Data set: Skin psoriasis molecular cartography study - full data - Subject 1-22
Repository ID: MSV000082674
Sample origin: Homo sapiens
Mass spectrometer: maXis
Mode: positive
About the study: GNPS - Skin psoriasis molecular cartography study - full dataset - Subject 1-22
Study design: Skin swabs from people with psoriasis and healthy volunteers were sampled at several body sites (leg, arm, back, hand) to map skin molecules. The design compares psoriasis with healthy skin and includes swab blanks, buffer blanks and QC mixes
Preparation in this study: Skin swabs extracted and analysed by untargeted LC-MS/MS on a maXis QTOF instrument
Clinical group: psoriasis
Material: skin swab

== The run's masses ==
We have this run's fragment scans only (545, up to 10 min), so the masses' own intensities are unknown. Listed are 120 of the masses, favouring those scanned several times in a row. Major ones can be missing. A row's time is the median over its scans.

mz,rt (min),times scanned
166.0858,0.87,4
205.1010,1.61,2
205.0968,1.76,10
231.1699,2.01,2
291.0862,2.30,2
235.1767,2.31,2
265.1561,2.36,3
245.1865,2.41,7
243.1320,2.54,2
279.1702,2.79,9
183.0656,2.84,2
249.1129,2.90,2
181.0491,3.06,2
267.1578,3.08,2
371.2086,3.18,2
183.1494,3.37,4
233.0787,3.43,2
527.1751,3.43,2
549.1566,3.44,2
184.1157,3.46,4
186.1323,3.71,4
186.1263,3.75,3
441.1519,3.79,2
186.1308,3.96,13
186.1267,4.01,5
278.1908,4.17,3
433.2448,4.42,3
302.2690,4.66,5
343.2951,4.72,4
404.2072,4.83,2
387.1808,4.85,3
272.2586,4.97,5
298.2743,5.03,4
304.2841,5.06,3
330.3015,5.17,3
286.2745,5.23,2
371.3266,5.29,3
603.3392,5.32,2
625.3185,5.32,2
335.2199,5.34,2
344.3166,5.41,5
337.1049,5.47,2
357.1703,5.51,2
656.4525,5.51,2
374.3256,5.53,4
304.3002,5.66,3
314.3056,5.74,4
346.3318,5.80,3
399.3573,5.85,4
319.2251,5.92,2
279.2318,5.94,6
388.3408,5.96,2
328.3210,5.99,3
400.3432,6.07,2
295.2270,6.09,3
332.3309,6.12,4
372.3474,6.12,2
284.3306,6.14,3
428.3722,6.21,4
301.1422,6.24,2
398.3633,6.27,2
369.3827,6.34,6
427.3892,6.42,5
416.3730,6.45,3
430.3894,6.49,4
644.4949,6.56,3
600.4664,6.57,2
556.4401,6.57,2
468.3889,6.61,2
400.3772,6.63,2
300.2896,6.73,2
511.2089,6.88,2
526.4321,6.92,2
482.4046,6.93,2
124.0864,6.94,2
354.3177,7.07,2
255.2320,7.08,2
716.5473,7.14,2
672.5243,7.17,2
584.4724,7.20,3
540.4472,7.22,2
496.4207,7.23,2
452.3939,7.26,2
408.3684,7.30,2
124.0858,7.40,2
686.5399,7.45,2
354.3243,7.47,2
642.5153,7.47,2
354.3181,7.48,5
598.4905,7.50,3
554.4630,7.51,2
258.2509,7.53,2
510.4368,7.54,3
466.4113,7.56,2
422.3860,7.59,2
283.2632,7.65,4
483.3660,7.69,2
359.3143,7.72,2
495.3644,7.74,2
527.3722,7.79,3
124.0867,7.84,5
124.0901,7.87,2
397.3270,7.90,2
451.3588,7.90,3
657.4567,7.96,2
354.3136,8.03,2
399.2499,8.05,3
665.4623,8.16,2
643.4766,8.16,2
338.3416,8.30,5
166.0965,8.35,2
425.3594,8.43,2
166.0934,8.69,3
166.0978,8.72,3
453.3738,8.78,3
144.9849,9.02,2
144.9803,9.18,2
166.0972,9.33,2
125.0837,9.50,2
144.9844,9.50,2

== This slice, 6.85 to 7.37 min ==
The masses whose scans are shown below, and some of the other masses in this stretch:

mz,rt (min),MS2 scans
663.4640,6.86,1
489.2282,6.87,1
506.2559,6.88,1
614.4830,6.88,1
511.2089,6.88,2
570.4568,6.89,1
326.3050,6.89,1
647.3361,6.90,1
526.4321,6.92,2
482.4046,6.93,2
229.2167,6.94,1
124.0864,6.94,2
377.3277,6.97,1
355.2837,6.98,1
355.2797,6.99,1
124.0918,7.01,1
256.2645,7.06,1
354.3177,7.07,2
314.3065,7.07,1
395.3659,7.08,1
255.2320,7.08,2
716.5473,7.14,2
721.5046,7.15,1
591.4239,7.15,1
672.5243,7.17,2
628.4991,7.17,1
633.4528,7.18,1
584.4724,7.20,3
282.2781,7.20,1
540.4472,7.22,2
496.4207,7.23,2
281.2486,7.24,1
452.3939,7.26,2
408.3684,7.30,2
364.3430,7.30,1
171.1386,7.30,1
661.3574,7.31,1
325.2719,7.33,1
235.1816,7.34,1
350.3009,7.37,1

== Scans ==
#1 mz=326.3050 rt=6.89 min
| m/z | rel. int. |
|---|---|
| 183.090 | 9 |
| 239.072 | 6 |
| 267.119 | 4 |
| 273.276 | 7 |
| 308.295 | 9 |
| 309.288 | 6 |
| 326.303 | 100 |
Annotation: Mass differences fit H2O to 308.295. Composition C20H40NO2+; not identified further.

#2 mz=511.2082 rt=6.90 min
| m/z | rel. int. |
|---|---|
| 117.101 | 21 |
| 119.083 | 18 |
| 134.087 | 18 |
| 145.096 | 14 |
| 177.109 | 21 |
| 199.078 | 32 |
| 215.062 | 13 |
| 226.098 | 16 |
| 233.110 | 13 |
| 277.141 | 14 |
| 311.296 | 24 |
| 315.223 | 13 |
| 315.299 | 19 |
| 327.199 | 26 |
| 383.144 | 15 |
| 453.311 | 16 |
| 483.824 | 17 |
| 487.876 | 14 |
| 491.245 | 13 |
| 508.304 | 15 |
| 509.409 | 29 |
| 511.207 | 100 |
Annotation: Tentative composition C30H32NaO6+. This ion alone may not settle the call. Some main peaks are unassigned, so the spectrum may be mixed.

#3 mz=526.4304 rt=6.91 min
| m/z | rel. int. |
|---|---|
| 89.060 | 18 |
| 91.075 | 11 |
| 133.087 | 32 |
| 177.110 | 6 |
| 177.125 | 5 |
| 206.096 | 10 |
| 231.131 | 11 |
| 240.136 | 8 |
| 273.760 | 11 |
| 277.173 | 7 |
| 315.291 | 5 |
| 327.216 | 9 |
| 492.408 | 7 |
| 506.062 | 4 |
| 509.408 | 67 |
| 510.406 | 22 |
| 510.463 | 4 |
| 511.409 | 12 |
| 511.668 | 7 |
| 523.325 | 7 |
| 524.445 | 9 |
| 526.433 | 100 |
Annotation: C27H60NO8+; most likely C27H56O8 as [M+NH4]+. No structure assigned. Likely class: Organooxygen compounds. This scan alone may not settle the call.
Structure candidates for C27H56O8 [M+NH4]+, most likely first: 18% CCCCCCCCCCCCCOCCOCCOCCOCCOCCOCCOCCO; 13% CC(C)CCCCCCCCCCOCCOCCOCCOCCOCCOCCOCCO; 69% something else

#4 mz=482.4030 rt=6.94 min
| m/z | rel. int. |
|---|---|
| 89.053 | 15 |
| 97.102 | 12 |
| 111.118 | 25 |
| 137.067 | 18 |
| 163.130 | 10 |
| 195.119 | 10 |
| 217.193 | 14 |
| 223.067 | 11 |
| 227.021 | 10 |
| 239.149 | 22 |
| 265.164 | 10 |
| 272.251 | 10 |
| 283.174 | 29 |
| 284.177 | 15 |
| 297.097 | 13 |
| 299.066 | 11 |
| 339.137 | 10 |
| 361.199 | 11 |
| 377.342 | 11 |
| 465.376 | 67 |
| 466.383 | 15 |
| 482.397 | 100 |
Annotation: Mass differences fit NH3 to 465.376. By mass alone: 97.102 C7H13+.

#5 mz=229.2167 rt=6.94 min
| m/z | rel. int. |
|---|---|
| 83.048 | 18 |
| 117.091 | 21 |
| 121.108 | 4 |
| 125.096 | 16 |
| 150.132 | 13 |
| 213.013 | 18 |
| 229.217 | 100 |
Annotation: Assigned ions: 125.096 C8H13O+, 117.091 C6H13O2+, 83.048 C5H7O+. Tentative composition C14H29O2+.

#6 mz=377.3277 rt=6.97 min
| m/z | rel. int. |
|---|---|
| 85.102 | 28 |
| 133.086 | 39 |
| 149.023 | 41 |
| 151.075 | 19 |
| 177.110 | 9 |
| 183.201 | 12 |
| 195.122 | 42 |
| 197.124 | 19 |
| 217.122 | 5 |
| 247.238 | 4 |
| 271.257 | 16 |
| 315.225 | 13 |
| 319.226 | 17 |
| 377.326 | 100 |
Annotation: Tentative composition C21H45O5+.

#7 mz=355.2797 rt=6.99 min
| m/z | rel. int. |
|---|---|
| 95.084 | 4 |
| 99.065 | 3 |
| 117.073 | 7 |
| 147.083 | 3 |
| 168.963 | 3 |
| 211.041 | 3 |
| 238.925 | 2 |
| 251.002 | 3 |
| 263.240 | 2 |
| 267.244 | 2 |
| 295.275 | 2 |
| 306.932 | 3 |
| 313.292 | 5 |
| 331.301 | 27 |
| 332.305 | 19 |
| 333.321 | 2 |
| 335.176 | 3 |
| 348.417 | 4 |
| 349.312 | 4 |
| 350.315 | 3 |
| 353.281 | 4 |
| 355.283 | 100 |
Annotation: Tentative composition C19H40NaO4+. This ion alone may not settle the call.

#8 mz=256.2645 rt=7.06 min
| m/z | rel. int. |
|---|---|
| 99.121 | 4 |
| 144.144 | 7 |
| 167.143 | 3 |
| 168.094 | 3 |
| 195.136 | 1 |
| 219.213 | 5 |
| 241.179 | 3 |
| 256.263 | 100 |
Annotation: Tentative composition C16H34NO+. This scan alone may not settle the call.

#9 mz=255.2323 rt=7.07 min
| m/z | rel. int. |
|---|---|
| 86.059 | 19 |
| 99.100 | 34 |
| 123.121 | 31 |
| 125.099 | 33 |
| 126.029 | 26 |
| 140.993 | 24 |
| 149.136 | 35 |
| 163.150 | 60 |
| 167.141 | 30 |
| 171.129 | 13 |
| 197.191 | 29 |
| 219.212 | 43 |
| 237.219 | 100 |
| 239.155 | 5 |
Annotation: Mass differences fit 2 H2O to 219.212. C16H31O2+; most likely C16H30O2 as [M+H]+. No structure assigned. Some main peaks are unassigned, so the spectrum may be mixed.

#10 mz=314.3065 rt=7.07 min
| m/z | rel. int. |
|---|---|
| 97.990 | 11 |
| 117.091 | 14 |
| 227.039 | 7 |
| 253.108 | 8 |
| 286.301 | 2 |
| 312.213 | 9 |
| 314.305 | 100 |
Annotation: Tentative composition C19H40NO2+. This scan alone may not settle the call.

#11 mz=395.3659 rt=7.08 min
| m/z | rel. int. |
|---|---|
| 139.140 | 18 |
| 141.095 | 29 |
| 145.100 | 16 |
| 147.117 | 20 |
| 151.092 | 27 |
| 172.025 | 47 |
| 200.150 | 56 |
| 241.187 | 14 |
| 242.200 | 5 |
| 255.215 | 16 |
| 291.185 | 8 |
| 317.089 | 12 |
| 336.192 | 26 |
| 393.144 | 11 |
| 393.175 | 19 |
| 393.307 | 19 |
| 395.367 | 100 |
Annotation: Tentative composition C29H47+. This scan alone may not settle the call. Some main peaks are unassigned, so the spectrum may be mixed.

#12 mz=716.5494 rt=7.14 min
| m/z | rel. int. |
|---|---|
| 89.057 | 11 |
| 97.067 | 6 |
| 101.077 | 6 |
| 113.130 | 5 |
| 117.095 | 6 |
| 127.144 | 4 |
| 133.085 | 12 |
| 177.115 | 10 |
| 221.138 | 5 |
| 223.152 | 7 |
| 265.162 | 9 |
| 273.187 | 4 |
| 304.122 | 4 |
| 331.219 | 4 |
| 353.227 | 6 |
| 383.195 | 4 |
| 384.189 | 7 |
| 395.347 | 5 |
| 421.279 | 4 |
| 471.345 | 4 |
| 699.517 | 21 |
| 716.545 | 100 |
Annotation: Peaks explained: 384.189 C15H30NO10+, 223.152 C10H23O5+, 221.138 C10H21O5+, 133.085 C6H13O3+. Tentative composition C36H78NO12+.

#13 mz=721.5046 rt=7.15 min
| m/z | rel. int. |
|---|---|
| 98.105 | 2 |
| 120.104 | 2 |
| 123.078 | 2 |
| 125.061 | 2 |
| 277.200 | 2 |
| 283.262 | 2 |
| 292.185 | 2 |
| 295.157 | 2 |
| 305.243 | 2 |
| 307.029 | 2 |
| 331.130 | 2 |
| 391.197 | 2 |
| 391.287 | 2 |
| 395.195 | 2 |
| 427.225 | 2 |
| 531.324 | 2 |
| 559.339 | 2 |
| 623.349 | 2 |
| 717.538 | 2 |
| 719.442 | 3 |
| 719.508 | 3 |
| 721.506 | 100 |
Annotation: Tentative composition C36H74NaO12+. This ion alone may not settle the call.

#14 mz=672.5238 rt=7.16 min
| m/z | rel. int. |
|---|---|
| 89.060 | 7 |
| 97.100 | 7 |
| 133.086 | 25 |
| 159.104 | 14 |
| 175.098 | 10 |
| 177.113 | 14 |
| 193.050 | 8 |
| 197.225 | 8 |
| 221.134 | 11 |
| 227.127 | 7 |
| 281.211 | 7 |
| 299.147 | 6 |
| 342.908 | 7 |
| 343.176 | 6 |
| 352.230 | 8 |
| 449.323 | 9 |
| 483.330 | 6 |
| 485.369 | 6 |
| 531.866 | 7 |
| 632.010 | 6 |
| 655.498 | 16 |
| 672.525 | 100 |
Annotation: Mass differences fit NH3 to 655.498. Tentative composition C34H74NO11+.

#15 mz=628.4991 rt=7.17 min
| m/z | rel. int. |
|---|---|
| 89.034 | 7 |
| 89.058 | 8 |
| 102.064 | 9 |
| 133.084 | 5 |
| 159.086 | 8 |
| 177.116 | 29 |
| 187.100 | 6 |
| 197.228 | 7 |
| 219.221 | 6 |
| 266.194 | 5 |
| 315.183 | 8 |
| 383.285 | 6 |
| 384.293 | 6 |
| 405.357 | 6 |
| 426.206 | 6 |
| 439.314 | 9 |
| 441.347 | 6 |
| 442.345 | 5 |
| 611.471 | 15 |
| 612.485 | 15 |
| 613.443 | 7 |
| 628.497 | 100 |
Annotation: Mass differences fit NH3 to 611.471. Composition C32H70NO10+; not identified further. This scan alone may not settle the call.

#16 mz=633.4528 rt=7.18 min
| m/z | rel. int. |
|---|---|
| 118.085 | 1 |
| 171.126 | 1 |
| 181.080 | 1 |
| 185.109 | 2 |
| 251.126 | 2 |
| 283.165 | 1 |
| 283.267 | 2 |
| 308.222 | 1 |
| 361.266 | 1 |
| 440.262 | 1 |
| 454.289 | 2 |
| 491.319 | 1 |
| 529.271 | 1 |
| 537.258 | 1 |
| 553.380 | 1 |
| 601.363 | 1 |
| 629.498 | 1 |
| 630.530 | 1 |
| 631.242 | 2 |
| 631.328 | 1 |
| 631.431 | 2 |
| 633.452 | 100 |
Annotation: Tentative composition C32H66NaO10+. This ion alone may not settle the call.

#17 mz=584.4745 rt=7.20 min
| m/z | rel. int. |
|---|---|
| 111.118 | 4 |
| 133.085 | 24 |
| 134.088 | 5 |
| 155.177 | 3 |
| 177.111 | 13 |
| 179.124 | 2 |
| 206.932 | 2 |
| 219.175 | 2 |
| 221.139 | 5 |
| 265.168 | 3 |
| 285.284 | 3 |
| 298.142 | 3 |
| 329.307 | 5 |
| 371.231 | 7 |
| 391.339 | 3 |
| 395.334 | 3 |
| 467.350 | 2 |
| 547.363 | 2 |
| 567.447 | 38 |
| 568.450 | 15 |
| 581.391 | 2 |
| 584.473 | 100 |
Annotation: Mass differences fit NH3 to 567.447. Fragments: 567.447 C30H63O9+, 391.339 C22H47O5+, 221.139 C10H21O5+, 177.111 C8H17O4+, 133.085 C6H13O3+, 111.118 C8H15+. C30H66NO9+; most likely C30H62O9 as [M+NH4]+. No structure assigned. Likely class: Organooxygen compounds.
Structure candidates for C30H62O9 [M+NH4]+, most likely first: 51% CCCCCCCCCCCCCCOCCOCCOCCOCCOCCOCCOCCOCCO; 49% something else

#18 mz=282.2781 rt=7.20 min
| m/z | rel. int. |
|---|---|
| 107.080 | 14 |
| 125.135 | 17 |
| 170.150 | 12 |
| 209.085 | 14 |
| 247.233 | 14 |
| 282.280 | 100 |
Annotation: Tentative composition C18H36NO+.

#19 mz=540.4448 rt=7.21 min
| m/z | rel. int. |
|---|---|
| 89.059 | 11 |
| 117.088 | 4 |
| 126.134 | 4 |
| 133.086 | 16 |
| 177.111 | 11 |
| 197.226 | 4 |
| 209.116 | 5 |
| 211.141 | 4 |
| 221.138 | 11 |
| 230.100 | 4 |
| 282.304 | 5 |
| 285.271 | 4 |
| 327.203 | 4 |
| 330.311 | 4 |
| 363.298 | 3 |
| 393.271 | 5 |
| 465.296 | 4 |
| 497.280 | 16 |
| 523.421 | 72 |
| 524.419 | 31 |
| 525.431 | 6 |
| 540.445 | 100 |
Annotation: Mass differences fit NH3 to 523.421. Tentative composition C28H62NO8+. This scan alone may not settle the call.

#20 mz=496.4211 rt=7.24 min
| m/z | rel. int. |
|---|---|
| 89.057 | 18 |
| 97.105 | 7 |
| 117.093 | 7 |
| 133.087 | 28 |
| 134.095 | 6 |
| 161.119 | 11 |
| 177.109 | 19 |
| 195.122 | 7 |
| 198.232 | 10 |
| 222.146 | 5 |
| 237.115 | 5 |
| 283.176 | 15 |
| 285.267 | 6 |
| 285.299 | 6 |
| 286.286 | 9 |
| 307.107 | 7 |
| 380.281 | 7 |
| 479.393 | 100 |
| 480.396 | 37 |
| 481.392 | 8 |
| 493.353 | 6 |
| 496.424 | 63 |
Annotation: Mass differences fit NH3 to 479.393. Peaks explained: 479.393 C26H55O7+, 283.176 C12H27O7+, 195.122 C8H19O5+. C26H58NO7+; most likely C26H54O7 as [M+NH4]+. No structure assigned.
Structure candidates for C26H54O7 [M+NH4]+, most likely first: 43% 3,6,9,12,15,18-Hexaoxadotriacontan-1-ol, CCCCCCCCCCCCCCOCCOCCOCCOCCOCCOCCO; 57% something else

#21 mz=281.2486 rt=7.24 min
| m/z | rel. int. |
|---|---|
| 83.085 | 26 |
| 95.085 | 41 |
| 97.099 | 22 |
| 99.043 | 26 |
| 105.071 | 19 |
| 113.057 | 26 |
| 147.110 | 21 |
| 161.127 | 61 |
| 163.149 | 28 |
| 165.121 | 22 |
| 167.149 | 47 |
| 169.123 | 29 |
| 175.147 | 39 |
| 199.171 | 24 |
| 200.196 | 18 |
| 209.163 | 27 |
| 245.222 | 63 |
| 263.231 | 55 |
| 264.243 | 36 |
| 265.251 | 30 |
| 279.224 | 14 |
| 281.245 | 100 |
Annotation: By mass alone: 169.123 C10H17O2+, 163.149 C12H19+, 95.085 C7H11+, 83.085 C6H11+.

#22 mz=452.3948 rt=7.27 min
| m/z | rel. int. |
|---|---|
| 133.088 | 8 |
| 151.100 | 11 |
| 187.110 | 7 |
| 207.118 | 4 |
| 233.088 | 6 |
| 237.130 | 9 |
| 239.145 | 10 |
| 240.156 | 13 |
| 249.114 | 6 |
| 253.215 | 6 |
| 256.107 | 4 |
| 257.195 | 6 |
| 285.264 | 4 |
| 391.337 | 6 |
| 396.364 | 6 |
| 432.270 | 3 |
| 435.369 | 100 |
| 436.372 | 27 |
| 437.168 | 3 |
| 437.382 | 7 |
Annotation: Mass differences fit NH3 to 435.369. Tentative composition C24H54NO6+. This ion alone may not settle the call.

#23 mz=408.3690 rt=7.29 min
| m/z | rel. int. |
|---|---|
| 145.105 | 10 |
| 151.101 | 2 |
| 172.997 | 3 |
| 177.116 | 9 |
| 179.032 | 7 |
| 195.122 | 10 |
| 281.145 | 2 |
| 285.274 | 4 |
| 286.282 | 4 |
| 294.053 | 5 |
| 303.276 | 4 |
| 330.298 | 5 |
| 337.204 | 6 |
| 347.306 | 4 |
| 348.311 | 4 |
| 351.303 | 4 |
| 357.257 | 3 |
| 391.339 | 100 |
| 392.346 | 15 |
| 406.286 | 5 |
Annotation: C22H50NO5+; most likely C22H46O5 as [M+NH4]+. No structure assigned. This scan alone may not settle the call.
Structure candidates for C22H46O5 [M+NH4]+, most likely first: 33% 2-[2-[2-(2-tetradecoxyethoxy)ethoxy]ethoxy]ethanol, CCCCCCCCCCCCCCOCCOCCOCCOCCO; 67% something else

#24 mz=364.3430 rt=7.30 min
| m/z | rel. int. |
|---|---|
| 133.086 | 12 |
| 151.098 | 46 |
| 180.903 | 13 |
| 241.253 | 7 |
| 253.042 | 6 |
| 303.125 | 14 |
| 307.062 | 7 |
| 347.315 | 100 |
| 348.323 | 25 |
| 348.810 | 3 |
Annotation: Mass differences fit NH3 to 347.315. C20H46NO4+; most likely C20H42O4 as [M+NH4]+. No structure assigned. This scan alone may not settle the call.
Structure candidates for C20H42O4 [M+NH4]+, most likely first: 36% 2-[2-(2-tetradecoxyethoxy)ethoxy]ethanol, CCCCCCCCCCCCCCOCCOCCOCCO; 3% CC(C)CCCCCCCCCCCOCCOCCOCCO (in silico); 61% something else

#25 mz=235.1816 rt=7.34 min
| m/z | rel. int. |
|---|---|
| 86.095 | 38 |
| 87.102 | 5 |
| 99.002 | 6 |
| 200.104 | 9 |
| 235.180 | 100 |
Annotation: Tentative composition C14H23N2O+.

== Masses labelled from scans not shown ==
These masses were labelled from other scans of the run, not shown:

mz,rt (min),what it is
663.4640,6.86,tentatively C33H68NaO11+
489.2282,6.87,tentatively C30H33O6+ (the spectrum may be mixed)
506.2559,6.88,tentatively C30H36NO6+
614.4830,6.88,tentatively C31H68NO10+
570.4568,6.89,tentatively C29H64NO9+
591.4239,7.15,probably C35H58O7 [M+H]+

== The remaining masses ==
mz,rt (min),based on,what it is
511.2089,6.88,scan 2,tentatively C30H32NaO6+ (the spectrum may be mixed)
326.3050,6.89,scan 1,probably C20H40NO2+
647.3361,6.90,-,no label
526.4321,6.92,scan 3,probably C27H56O8 [M+NH4]+
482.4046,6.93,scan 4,no label
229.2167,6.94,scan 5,tentatively C14H29O2+
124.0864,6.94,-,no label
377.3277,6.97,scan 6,tentatively C21H45O5+
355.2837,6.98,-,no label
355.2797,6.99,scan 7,tentatively C19H40NaO4+
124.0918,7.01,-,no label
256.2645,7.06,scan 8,tentatively C16H34NO+
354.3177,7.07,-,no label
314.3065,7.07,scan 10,tentatively C19H40NO2+
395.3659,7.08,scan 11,tentatively C29H47+ (the spectrum may be mixed)
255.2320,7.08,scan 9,probably C16H30O2 [M+H]+ (the spectrum may be mixed)
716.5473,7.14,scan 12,"tentatively C36H78NO12+, in a PEG-type series, so probably a contaminant"
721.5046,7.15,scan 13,tentatively C36H74NaO12+
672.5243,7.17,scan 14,"tentatively C34H74NO11+, in a PEG-type series, so probably a contaminant"
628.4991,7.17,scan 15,"probably C32H70NO10+, in a PEG-type series, so probably a contaminant"
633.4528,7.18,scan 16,tentatively C32H66NaO10+
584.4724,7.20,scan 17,"probably C30H62O9 [M+NH4]+, in a PEG-type series, so probably a contaminant"
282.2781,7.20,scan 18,tentatively C18H36NO+
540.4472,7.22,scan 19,"tentatively C28H62NO8+, in a PEG-type series, so probably a contaminant"
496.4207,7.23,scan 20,"probably C26H54O7 [M+NH4]+, in a PEG-type series, so probably a contaminant"
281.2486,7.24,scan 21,no label
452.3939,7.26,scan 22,"tentatively C24H54NO6+, in a PEG-type series, so probably a contaminant"
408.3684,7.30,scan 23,"probably C22H46O5 [M+NH4]+, in a PEG-type series, so probably a contaminant"
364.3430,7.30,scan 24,"probably C20H42O4 [M+NH4]+, in a PEG-type series, so probably a contaminant"
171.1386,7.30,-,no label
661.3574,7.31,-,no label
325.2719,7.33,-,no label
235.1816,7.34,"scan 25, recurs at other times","tentatively C14H23N2O+ (perhaps background, or a peak's tail)"
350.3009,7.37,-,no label